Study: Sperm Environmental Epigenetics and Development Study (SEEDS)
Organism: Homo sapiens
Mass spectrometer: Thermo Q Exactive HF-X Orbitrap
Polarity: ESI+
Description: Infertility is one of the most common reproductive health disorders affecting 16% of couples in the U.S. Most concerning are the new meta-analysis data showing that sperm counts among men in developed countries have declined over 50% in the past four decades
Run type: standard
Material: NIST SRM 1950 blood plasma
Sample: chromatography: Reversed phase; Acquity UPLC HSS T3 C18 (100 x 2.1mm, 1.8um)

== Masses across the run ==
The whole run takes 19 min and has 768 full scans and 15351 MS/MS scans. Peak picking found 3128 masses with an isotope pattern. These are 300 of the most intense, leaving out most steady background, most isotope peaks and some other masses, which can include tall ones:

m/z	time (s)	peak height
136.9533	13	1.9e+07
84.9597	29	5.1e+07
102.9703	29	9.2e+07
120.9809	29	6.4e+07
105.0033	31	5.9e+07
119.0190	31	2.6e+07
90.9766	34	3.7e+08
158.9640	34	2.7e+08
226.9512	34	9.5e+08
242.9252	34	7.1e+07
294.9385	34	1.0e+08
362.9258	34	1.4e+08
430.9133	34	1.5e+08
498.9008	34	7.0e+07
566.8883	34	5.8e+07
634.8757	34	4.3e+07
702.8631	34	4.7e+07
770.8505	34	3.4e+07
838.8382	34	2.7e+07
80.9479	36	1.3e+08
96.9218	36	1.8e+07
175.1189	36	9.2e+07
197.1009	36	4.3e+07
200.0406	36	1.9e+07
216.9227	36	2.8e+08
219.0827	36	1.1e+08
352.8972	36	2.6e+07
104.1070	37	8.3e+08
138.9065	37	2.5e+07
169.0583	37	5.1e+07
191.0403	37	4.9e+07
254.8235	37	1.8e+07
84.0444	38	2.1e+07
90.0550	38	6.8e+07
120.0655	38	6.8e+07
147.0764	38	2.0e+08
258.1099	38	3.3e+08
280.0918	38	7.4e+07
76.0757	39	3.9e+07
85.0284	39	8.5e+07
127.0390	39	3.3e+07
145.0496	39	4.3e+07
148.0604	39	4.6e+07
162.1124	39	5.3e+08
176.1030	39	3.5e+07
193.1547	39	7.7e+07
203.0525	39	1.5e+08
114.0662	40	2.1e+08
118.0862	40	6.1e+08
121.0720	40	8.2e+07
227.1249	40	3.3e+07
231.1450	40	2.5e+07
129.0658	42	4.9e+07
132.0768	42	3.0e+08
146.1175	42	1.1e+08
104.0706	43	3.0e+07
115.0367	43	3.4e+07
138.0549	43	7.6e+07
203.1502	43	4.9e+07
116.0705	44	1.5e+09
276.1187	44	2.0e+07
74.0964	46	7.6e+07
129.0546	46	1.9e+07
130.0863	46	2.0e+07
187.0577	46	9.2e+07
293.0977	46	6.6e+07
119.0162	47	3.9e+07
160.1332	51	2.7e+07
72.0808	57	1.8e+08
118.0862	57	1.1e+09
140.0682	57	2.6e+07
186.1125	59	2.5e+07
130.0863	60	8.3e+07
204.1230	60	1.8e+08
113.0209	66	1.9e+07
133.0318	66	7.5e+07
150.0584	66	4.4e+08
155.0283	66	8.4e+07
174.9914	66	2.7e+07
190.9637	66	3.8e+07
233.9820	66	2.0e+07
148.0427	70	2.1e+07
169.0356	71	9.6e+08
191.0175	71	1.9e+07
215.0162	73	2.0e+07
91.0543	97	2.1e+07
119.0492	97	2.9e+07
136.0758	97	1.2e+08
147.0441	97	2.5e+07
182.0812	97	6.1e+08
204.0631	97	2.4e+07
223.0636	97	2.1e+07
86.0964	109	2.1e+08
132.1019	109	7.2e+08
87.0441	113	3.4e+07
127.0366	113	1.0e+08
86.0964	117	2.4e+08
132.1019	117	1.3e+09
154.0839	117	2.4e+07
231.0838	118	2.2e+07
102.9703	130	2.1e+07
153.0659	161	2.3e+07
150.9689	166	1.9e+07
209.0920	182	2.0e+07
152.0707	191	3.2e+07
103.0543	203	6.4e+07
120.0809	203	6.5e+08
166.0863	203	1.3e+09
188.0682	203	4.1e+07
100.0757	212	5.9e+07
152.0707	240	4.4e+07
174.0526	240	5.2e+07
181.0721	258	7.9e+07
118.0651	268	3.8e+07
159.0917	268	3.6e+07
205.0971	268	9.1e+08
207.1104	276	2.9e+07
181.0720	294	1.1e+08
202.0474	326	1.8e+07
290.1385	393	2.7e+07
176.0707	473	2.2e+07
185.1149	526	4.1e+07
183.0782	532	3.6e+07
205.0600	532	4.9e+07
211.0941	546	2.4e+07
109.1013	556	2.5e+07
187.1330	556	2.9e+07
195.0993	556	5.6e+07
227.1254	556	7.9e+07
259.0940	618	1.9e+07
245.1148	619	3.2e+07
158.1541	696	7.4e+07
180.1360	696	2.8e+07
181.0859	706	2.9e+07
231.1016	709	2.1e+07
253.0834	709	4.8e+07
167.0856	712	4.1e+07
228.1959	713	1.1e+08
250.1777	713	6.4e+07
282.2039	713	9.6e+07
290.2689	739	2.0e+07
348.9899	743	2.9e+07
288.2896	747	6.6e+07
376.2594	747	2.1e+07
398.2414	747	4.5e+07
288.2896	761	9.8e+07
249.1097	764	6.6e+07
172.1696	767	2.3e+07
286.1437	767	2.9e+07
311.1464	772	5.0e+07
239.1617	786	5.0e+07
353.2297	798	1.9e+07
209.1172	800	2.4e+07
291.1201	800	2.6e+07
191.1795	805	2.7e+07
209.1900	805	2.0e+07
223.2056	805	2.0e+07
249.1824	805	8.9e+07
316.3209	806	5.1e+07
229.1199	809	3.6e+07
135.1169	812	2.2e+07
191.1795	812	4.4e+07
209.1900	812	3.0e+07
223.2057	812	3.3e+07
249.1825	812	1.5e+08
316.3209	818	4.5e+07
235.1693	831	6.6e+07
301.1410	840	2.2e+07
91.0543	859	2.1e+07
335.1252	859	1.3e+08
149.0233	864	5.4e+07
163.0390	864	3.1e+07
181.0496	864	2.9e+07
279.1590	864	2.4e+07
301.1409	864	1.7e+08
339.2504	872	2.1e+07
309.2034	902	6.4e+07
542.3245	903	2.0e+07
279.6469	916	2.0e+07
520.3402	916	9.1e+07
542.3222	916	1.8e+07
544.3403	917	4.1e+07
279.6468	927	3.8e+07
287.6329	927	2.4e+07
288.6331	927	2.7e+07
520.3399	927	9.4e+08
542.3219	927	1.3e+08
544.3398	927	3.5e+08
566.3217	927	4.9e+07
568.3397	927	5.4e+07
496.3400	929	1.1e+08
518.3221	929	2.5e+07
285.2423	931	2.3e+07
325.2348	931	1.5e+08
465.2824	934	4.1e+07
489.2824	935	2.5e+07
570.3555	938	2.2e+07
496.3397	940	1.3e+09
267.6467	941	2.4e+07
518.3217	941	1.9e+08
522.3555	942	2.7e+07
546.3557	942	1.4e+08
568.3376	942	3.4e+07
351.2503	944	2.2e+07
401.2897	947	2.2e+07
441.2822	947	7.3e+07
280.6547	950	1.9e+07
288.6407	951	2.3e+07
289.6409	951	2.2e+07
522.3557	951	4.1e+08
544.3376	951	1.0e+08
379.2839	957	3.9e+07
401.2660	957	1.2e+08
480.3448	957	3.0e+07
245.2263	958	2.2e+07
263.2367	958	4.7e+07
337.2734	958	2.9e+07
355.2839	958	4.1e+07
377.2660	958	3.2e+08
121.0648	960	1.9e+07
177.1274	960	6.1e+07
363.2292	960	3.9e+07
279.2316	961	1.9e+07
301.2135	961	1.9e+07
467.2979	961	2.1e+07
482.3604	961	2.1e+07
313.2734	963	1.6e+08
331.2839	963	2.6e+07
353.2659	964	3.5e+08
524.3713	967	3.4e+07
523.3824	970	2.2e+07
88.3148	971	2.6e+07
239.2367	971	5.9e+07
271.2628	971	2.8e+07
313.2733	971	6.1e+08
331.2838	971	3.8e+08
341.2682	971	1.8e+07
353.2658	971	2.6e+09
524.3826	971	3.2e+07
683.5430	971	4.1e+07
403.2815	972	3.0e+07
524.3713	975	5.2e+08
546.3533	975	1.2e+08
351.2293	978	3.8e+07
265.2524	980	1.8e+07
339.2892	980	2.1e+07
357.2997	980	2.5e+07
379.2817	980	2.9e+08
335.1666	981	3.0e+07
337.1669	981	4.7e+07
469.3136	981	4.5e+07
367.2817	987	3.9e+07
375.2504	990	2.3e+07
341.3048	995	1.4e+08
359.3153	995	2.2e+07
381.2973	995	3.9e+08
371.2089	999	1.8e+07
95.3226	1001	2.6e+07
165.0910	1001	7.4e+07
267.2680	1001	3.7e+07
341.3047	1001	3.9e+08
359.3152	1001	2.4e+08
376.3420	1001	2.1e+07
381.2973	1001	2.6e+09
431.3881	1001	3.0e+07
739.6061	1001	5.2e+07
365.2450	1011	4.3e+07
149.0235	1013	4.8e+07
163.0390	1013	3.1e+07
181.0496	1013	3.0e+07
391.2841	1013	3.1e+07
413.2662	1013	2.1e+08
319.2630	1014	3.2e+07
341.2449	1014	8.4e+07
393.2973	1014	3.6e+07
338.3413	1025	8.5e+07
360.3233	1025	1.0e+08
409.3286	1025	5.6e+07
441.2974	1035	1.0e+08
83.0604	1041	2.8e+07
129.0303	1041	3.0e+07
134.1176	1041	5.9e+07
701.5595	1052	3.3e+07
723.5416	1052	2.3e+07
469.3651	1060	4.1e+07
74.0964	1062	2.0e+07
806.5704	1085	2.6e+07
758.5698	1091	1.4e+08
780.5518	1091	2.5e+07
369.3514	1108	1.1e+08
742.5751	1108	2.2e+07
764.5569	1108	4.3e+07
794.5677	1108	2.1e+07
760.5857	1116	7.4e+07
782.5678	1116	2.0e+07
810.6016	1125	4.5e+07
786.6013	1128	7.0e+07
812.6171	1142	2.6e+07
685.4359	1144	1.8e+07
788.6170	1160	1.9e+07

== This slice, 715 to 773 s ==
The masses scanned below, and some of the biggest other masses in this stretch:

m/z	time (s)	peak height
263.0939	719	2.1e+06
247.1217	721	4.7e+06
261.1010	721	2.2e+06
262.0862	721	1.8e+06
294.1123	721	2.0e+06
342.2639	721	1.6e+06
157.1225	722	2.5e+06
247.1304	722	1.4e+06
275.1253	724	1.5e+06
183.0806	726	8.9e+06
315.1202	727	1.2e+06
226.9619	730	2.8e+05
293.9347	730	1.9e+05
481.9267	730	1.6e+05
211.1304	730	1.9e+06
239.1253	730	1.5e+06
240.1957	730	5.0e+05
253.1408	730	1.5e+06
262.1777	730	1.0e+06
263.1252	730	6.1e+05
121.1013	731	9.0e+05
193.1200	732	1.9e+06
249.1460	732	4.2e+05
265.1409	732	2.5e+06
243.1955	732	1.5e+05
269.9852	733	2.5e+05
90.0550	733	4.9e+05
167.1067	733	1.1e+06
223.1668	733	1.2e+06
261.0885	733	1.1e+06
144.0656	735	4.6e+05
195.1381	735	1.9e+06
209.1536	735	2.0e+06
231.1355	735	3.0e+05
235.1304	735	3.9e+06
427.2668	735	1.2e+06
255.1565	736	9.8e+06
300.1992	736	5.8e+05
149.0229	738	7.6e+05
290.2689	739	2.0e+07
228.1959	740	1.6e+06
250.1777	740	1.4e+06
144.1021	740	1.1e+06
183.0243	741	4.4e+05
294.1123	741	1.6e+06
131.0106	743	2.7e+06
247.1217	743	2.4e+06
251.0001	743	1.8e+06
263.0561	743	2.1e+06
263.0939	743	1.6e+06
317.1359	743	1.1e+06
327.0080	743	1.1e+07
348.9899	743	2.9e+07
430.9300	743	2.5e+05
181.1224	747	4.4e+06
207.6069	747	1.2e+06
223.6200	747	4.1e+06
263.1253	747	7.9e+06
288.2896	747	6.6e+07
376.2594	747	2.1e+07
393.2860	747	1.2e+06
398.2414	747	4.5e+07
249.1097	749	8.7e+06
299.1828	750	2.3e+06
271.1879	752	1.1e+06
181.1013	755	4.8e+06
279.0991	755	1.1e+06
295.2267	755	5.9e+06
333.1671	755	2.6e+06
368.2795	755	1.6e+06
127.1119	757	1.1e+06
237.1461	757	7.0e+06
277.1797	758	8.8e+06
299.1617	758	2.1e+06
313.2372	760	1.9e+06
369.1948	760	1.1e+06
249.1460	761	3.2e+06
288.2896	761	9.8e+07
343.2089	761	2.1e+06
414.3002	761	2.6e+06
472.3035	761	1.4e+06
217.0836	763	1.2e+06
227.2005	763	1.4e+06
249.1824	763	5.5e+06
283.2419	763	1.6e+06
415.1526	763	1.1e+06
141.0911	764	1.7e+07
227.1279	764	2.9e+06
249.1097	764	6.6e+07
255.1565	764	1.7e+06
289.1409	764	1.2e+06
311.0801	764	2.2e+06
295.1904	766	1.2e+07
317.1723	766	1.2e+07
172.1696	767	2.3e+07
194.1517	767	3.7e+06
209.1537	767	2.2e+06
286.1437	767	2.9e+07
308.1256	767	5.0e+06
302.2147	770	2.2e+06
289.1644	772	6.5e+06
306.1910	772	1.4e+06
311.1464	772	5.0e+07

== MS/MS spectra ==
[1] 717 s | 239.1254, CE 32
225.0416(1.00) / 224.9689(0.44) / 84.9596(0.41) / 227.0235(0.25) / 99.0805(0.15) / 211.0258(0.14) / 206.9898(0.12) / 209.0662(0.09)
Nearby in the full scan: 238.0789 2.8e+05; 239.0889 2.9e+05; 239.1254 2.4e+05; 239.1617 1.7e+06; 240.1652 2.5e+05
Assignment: Likely siloxane background ion. The spectrum may be mixed.

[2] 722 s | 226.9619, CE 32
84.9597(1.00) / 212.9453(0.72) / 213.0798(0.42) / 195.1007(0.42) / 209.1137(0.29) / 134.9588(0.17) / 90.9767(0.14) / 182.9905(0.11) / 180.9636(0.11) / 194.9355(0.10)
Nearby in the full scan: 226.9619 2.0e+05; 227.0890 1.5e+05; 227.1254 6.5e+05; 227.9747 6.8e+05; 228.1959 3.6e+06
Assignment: No confident formula. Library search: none. The spectrum may be mixed.

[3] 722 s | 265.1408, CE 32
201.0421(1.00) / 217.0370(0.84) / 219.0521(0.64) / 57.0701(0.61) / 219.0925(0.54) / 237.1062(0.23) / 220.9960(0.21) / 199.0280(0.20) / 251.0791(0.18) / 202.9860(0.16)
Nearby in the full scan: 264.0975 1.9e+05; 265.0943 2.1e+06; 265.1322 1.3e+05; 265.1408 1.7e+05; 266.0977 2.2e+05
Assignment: Ion formula probably C13H22NaO4+. Another ion of the same compound would help confirm this. Some main peaks are unassigned, so the spectrum may be mixed. The spectrum may be mixed.

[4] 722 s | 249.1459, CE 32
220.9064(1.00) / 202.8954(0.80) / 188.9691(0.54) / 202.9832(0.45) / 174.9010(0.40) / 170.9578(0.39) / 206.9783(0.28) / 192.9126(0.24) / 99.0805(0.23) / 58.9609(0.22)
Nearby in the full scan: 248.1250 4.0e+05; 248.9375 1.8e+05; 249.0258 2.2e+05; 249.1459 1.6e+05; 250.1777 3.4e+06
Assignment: Likely inorganic or metal-containing ion. The spectrum may be mixed.

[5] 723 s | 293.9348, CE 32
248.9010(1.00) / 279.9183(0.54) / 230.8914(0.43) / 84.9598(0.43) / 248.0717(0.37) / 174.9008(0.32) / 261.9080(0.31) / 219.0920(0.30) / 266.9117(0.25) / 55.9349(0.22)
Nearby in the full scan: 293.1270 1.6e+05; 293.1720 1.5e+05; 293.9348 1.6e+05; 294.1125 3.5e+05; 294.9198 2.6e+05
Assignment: Likely inorganic or metal-containing ion. The spectrum may be mixed.

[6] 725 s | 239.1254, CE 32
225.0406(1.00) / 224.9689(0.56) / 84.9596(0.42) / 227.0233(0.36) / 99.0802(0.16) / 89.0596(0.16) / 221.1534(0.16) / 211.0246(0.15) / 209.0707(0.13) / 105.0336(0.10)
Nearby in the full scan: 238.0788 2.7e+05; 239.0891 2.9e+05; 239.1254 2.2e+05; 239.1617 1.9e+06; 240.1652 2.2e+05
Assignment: Likely siloxane background ion. The spectrum may be mixed.

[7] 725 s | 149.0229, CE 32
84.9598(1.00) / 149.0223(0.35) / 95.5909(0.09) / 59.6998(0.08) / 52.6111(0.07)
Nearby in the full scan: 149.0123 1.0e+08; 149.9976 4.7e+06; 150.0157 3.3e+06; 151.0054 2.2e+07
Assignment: Composition C8H5O3+; not identified further. May be an in-source fragment. Some main peaks are unassigned, so the spectrum may be mixed. The spectrum may be mixed.

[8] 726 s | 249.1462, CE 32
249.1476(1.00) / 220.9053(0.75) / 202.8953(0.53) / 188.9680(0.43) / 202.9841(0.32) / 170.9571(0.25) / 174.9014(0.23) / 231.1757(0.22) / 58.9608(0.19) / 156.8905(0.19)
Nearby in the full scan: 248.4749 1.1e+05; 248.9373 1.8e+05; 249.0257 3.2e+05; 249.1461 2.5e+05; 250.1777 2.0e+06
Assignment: Likely inorganic or metal-containing ion. The spectrum may be mixed.

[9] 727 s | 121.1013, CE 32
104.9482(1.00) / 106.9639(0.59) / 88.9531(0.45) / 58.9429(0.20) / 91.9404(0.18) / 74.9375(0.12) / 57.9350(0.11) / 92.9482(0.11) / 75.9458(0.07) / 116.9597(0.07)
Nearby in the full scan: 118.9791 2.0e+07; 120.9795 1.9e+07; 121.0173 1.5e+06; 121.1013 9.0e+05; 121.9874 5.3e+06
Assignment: Composition C9H13+; not identified further. May be an in-source fragment. Some main peaks are unassigned, so the spectrum may be mixed. The spectrum may be mixed.

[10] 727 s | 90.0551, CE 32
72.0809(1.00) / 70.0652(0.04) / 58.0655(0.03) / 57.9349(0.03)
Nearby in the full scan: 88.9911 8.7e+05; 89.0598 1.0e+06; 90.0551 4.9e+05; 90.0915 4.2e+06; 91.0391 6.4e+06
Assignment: Ion formula probably C3H8NO2+. Some main peaks are unassigned, so the spectrum may be mixed. The spectrum may be mixed.

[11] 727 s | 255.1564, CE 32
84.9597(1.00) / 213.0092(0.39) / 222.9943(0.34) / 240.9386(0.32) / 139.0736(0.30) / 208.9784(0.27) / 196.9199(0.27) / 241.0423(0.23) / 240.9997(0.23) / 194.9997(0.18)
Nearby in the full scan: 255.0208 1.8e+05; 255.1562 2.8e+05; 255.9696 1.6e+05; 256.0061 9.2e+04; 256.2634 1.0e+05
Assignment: No confident formula. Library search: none. The spectrum may be mixed.

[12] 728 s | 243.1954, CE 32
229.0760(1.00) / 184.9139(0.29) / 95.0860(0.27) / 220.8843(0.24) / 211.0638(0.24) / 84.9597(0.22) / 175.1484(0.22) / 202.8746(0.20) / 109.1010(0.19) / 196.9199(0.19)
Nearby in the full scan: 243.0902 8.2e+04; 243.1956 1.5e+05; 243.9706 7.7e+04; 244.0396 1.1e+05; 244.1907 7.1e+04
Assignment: Composition C14H27O3+; not identified further. This scan alone may not settle the call. Some main peaks are unassigned, so the spectrum may be mixed. The spectrum may be mixed.

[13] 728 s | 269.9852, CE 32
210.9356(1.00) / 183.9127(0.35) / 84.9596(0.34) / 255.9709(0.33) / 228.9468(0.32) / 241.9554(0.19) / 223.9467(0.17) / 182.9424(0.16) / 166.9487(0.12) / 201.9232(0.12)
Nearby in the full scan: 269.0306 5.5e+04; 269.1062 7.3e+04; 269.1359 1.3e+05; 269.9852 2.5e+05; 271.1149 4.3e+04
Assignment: Likely inorganic or metal-containing ion.

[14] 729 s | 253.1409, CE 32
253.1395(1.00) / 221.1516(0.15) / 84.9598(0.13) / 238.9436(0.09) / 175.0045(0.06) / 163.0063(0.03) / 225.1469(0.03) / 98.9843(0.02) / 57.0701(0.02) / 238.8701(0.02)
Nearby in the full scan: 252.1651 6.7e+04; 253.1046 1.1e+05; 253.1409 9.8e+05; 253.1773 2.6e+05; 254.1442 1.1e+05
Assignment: Precursor loses CO to 225.1469. Small ions: 57.0701 C4H9+. No confident formula. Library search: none.

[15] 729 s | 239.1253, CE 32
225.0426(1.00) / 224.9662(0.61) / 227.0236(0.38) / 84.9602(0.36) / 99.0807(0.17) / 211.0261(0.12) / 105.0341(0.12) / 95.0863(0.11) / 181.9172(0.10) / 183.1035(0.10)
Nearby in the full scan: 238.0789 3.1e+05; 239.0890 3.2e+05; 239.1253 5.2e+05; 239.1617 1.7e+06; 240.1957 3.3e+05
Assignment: Likely siloxane background ion. The spectrum may be mixed.

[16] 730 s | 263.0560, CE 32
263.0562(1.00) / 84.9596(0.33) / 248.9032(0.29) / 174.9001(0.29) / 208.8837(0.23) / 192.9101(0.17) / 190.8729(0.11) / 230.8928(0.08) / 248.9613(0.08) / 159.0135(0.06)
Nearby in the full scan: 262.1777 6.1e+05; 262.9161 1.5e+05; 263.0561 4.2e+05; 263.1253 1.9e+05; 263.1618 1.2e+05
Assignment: Likely inorganic or metal-containing ion. The spectrum may be mixed.

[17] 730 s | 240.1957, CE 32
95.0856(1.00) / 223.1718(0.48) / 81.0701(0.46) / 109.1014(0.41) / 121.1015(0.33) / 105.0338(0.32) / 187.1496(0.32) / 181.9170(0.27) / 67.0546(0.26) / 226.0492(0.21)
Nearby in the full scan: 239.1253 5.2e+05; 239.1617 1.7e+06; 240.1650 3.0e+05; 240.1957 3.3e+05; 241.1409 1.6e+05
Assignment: Composition C14H26NO2+; not identified further.
Fragment ions:
- 121.1015 = C9H13+
- 109.1014 = C8H13+
- 105.0338 = C7H5O+
- 95.0856 = C7H11+
- 81.0701 = C6H9+
- 67.0546 = C5H7+

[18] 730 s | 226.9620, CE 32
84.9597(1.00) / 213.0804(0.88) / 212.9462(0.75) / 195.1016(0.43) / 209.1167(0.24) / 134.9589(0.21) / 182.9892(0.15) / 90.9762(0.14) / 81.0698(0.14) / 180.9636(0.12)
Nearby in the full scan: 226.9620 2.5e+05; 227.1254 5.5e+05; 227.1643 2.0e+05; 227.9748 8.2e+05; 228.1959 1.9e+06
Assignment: No confident formula. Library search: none. The spectrum may be mixed.

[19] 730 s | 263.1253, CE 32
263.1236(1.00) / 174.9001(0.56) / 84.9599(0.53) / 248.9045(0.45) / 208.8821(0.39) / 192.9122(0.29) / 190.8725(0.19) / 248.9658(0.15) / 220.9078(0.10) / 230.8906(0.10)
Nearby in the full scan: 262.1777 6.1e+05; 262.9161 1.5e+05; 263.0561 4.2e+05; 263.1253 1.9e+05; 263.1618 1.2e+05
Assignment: Likely inorganic or metal-containing ion. The spectrum may be mixed.

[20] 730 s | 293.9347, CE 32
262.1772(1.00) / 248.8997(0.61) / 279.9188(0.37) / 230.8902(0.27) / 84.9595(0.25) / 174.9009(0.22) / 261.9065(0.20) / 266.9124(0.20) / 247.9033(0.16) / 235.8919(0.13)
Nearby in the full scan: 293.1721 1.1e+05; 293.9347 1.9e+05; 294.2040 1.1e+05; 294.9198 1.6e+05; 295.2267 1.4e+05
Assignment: Likely inorganic or metal-containing ion.

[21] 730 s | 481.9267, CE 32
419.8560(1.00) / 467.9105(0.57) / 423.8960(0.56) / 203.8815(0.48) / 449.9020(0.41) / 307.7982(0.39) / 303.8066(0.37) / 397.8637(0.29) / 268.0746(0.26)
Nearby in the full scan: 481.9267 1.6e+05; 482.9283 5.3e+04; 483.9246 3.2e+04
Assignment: Likely inorganic or metal-containing ion.

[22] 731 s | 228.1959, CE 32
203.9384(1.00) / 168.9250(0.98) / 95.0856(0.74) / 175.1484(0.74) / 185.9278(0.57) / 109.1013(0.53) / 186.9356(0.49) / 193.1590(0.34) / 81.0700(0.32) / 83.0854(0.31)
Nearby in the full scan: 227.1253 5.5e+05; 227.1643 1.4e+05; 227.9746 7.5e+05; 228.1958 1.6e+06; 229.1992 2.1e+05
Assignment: Composition C13H26NO2+; not identified further.
Fragment ions:
- 193.1590 = C13H21O+ (H2O + NH3 lost)
- 175.1484 = C13H19+ (2 H2O + NH3 lost)
- 109.1013 = C8H13+
- 95.0856 = C7H11+
- 83.0854 = C6H11+
- 81.0700 = C6H9+

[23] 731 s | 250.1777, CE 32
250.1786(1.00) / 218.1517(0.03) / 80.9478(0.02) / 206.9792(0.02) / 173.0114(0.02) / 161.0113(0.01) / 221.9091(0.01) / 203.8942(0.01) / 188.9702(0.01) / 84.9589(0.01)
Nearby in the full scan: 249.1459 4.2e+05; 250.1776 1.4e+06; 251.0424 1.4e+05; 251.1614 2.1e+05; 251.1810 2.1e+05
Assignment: Composition C13H25NNaO2+; not identified further. Another ion of the same compound would help confirm this.

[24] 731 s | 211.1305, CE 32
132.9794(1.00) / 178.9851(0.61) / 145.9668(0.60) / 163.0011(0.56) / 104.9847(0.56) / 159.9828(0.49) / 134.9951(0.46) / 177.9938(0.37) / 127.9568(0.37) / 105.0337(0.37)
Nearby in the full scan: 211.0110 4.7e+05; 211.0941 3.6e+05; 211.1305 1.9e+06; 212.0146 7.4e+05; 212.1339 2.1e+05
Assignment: No confident formula. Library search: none.

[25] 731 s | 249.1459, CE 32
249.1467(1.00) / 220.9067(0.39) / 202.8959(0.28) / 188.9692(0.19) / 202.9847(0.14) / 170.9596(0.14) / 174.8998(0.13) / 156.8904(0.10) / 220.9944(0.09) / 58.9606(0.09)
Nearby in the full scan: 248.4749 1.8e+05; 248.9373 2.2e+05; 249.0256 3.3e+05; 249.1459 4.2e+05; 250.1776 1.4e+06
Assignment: Composition C13H22NaO3+; not identified further. Another ion of the same compound would help confirm this. Some main peaks are unassigned, so the spectrum may be mixed. The spectrum may be mixed.

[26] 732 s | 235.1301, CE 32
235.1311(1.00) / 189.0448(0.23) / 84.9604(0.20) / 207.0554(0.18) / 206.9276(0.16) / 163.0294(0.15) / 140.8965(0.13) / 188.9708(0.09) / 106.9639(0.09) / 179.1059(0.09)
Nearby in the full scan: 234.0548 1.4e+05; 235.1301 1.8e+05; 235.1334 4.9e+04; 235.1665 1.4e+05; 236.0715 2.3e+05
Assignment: Ion formula probably C12H20NaO3+. Another ion of the same compound would help confirm this. The spectrum may be mixed.

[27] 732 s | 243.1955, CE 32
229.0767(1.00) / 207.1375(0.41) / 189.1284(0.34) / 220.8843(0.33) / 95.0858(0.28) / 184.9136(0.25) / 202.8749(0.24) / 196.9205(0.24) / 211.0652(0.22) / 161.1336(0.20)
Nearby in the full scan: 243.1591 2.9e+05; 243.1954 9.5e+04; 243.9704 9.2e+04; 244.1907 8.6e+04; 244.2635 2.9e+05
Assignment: Small ions: 95.0858 C7H11+. No confident formula. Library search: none. The spectrum may be mixed.

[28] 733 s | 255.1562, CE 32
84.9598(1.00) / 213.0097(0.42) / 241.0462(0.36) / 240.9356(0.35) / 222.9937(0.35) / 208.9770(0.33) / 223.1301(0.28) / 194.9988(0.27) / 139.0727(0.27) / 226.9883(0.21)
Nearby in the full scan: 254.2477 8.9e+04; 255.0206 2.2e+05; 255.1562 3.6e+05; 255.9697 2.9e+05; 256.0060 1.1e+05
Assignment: No confident formula. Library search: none. The spectrum may be mixed.

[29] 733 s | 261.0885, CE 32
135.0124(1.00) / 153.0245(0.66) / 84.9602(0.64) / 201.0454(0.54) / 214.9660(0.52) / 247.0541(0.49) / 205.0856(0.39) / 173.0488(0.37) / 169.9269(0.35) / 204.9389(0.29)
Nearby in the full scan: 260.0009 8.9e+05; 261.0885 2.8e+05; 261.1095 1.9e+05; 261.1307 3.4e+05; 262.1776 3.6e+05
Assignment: Ion formula probably C16H14NaO2+. Another ion of the same compound would help confirm this. The spectrum may be mixed.

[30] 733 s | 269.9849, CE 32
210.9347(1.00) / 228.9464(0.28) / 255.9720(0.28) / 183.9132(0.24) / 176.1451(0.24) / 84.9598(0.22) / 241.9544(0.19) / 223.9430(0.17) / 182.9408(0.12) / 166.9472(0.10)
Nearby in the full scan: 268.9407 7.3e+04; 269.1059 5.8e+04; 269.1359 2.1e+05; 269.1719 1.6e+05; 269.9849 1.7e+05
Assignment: Likely inorganic or metal-containing ion.

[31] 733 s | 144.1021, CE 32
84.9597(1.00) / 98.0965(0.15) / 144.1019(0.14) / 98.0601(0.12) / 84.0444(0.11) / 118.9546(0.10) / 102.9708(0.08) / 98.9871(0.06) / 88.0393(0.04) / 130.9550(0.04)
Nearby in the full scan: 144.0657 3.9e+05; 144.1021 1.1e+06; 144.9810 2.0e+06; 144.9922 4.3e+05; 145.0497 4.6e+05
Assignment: Composition C7H14NO2+; not identified further. Some main peaks are unassigned, so the spectrum may be mixed.

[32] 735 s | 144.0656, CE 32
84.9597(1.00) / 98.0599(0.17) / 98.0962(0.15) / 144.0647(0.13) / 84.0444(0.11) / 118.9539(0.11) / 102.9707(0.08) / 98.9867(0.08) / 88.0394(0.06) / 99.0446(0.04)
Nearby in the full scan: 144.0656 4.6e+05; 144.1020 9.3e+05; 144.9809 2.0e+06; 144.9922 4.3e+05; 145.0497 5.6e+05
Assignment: Ion formula probably C6H10NO3+. This spectrum alone may not be enough to confirm it. Some main peaks are unassigned, so the spectrum may be mixed. The spectrum may be mixed.

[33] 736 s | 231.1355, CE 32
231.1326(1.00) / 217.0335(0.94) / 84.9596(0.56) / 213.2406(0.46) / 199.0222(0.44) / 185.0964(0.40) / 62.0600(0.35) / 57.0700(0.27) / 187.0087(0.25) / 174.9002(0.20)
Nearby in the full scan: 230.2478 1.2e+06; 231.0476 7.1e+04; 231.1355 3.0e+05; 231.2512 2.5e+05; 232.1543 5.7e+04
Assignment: Ion formula probably C13H20NaO2+. Another ion of the same compound would help confirm this. The spectrum may be mixed.

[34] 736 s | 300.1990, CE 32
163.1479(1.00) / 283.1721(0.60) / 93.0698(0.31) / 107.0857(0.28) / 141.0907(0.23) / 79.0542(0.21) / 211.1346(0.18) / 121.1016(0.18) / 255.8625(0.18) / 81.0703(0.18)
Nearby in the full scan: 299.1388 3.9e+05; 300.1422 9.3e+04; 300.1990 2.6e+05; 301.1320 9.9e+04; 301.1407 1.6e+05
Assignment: Composition C16H30NO2S+; not identified further.
Fragment ions:
- 283.1721 = C16H27O2S+ (NH3 lost)
- 163.1479 = C12H19+
- 141.0907 = C8H13O2+
- 121.1016 = C9H13+
- 107.0857 = C8H11+
- 93.0698 = C7H9+
- 81.0703 = C6H9+
- 79.0542 = C6H7+

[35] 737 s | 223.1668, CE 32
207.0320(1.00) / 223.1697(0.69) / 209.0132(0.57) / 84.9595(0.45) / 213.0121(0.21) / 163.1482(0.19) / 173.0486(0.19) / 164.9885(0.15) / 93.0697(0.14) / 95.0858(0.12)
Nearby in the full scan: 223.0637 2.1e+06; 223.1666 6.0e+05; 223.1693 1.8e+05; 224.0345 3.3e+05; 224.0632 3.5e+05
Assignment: No confident formula. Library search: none. The spectrum may be mixed.

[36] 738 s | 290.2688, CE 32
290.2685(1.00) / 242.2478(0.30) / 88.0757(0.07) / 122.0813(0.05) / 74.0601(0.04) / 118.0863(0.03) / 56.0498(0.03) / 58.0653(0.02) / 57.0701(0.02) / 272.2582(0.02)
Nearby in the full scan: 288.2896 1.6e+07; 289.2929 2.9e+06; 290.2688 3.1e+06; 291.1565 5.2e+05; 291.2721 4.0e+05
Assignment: Composition C16H36NO3+; not identified further. Likely class: Organonitrogen compounds.
Fragment ions:
- 290.2685 = C16H36NO3+ (precursor)
- 272.2582 = C16H34NO2+ (H2O lost)
- 242.2478 = C15H32NO+ (CH4O2 lost)
- 122.0813 = C4H12NO3+
- 118.0863 = C5H12NO2+
- 88.0757 = C4H10NO+
- 74.0601 = C3H8NO+
- 58.0653 = C3H8N+
- 57.0701 = C4H9+
- 56.0498 = C3H6N+

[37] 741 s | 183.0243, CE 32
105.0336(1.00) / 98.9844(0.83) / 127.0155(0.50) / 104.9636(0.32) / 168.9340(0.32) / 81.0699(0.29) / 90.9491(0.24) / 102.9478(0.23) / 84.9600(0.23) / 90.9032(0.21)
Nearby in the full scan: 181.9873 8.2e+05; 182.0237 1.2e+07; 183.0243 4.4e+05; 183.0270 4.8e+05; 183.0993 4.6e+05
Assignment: Likely inorganic or metal-containing ion. The spectrum may be mixed.

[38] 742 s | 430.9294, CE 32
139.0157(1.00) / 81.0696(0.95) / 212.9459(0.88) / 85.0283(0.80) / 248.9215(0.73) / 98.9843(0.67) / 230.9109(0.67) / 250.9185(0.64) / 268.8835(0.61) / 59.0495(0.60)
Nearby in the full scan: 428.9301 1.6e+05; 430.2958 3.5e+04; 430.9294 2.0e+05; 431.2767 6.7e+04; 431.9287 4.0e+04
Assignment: Likely inorganic or metal-containing ion.

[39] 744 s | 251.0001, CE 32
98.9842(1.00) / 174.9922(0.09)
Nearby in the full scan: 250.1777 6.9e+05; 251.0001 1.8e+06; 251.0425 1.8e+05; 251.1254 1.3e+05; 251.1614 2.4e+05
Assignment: Ion C6H14Cl2O4P+, likely [M+H]+ of C6H13Cl2O4P; structure open. Likely class: Organic phosphoric acids and derivatives.
Structure candidates for C6H13Cl2O4P [M+H]+, most likely first:
- Bis-(1-chloro-2-propyl) phosphate, CC(CCl)OP(=O)(O)OC(C)CCl: 0.48
- not listed: 0.52

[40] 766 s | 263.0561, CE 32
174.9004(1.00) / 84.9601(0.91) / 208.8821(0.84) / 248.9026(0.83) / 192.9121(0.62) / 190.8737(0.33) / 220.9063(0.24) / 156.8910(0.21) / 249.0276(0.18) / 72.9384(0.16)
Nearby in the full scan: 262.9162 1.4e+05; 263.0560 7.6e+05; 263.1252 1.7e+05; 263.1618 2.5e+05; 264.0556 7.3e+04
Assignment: Likely inorganic or metal-containing ion.

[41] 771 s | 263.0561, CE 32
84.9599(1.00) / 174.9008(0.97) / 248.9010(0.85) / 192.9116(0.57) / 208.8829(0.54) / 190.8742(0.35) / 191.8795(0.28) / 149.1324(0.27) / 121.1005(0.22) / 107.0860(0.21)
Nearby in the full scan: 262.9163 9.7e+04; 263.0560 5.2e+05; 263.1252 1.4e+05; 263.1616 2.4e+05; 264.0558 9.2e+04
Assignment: Likely inorganic or metal-containing ion. The spectrum may be mixed.

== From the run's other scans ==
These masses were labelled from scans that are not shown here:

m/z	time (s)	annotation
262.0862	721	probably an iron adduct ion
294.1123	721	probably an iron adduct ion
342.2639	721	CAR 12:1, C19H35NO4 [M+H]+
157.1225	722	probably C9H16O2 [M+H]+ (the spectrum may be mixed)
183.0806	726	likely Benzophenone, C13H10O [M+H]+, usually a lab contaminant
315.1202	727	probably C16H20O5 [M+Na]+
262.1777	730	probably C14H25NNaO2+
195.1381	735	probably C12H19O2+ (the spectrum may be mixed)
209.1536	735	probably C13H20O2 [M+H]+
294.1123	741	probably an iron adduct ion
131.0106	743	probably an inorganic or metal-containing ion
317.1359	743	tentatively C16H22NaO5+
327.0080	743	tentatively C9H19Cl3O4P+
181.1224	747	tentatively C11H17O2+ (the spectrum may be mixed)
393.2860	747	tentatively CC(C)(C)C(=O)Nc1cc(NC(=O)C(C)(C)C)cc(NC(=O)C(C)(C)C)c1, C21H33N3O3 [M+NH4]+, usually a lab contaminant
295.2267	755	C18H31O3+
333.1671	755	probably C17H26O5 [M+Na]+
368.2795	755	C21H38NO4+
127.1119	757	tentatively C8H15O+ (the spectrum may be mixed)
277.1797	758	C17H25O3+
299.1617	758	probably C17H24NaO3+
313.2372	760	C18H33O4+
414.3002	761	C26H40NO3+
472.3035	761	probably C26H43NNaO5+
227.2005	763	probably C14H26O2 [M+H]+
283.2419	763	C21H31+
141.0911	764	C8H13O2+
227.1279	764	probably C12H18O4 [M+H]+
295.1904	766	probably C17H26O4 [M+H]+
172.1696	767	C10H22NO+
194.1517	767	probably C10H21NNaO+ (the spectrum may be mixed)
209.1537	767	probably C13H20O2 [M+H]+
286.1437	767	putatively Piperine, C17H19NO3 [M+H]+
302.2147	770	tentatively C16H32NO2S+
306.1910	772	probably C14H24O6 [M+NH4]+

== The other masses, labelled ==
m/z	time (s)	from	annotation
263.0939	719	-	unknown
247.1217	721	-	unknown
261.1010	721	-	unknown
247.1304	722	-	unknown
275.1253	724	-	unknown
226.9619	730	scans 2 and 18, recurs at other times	unknown (perhaps background, or a peak's tail)
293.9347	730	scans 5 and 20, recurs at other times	probably an inorganic or metal-containing ion (perhaps background, or a peak's tail)
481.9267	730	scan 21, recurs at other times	probably an inorganic or metal-containing ion (perhaps background, or a peak's tail)
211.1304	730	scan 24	unknown
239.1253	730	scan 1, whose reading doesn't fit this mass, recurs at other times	unknown (perhaps background, or a peak's tail)
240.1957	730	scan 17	C14H26NO2+
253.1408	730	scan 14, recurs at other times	unknown (perhaps background, or a peak's tail)
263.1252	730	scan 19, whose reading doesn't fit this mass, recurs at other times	unknown (perhaps background, or a peak's tail)
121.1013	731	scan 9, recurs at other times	probably C9H13+ (the spectrum may be mixed) (perhaps background, or a peak's tail)
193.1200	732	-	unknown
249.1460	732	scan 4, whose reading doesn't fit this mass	unknown
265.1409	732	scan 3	tentatively C13H22NaO4+ (the spectrum may be mixed)
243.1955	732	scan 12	probably C14H27O3+ (the spectrum may be mixed)
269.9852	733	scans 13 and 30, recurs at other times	probably an inorganic or metal-containing ion (perhaps background, or a peak's tail)
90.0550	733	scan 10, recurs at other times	tentatively C3H8NO2+ (the spectrum may be mixed) (perhaps background, or a peak's tail)
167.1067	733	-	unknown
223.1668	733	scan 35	unknown
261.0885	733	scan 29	tentatively C16H14NaO2+ (the spectrum may be mixed)
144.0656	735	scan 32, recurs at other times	tentatively C6H10NO3+ (the spectrum may be mixed) (perhaps background, or a peak's tail)
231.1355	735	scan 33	tentatively C13H20NaO2+ (the spectrum may be mixed)
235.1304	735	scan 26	tentatively C12H20NaO3+ (the spectrum may be mixed)
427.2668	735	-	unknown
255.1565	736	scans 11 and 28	unknown
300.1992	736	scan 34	C16H30NO2S+
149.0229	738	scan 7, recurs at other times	probably C8H5O3+ (the spectrum may be mixed) (perhaps background, or a peak's tail)
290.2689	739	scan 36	C16H36NO3+
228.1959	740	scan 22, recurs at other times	C13H26NO2+ (perhaps background, or a peak's tail)
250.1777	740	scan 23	probably C13H25NNaO2+
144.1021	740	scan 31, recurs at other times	probably C7H14NO2+ (the spectrum may be mixed) (perhaps background, or a peak's tail)
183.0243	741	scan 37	probably an inorganic or metal-containing ion
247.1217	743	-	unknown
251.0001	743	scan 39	probably C6H13Cl2O4P [M+H]+
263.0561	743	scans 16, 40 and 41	probably an inorganic or metal-containing ion
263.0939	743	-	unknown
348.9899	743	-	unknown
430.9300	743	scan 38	probably an inorganic or metal-containing ion
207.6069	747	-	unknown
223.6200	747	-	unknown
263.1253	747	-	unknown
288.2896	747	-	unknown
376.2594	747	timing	probably [M+H]+ of the molecule that gives 393.2860 (C21H33N3O3), usually a lab contaminant
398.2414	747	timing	probably [M+Na]+ of the molecule that gives 393.2860 (C21H33N3O3), usually a lab contaminant
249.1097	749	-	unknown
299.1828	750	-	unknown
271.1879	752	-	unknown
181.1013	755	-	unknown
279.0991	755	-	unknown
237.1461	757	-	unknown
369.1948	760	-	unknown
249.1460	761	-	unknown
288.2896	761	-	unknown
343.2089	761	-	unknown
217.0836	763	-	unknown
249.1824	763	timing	probably [M+Na]+ of the molecule that gives 227.2005 (C14H26O2)
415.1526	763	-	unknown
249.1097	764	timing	probably [M+Na]+ of the molecule that gives 227.1279 (C12H18O4)
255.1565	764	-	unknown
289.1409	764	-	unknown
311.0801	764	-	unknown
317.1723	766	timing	probably [M+Na]+ of the molecule that gives 295.1904 (C17H26O4)
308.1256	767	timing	probably [M+Na]+ of the molecule that gives 286.1437 (putatively Piperine)
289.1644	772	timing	probably [M+H]+ of the molecule that gives 306.1910 (C14H24O6)
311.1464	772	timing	probably [M+Na]+ of the molecule that gives 306.1910 (C14H24O6)

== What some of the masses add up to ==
- At 747 s, 3 masses probably come from one molecule, tentatively CC(C)(C)C(=O)Nc1cc(NC(=O)C(C)(C)C)cc(NC(=O)C(C)(C)C)c1 (C21H33N3O3), usually a lab contaminant: 393.2860 [M+NH4]+, 376.2594 [M+H]+ and 398.2414 [M+Na]+.
- At 763 s, 2 masses probably come from one molecule, C14H26O2: 227.2005 [M+H]+ and 249.1824 [M+Na]+.
- At 764 s, 2 masses probably come from one molecule, C12H18O4: 227.1279 [M+H]+ and 249.1097 [M+Na]+.
- At 766 s, 2 masses probably come from one molecule, C17H26O4: 295.1904 [M+H]+ and 317.1723 [M+Na]+.
- At 767 s, 2 masses probably come from one molecule, putatively Piperine (C17H19NO3): 286.1437 [M+H]+ and 308.1256 [M+Na]+.
- At 772 s, 3 masses probably come from one molecule, C14H24O6: 306.1910 [M+NH4]+, 289.1644 [M+H]+ and 311.1464 [M+Na]+.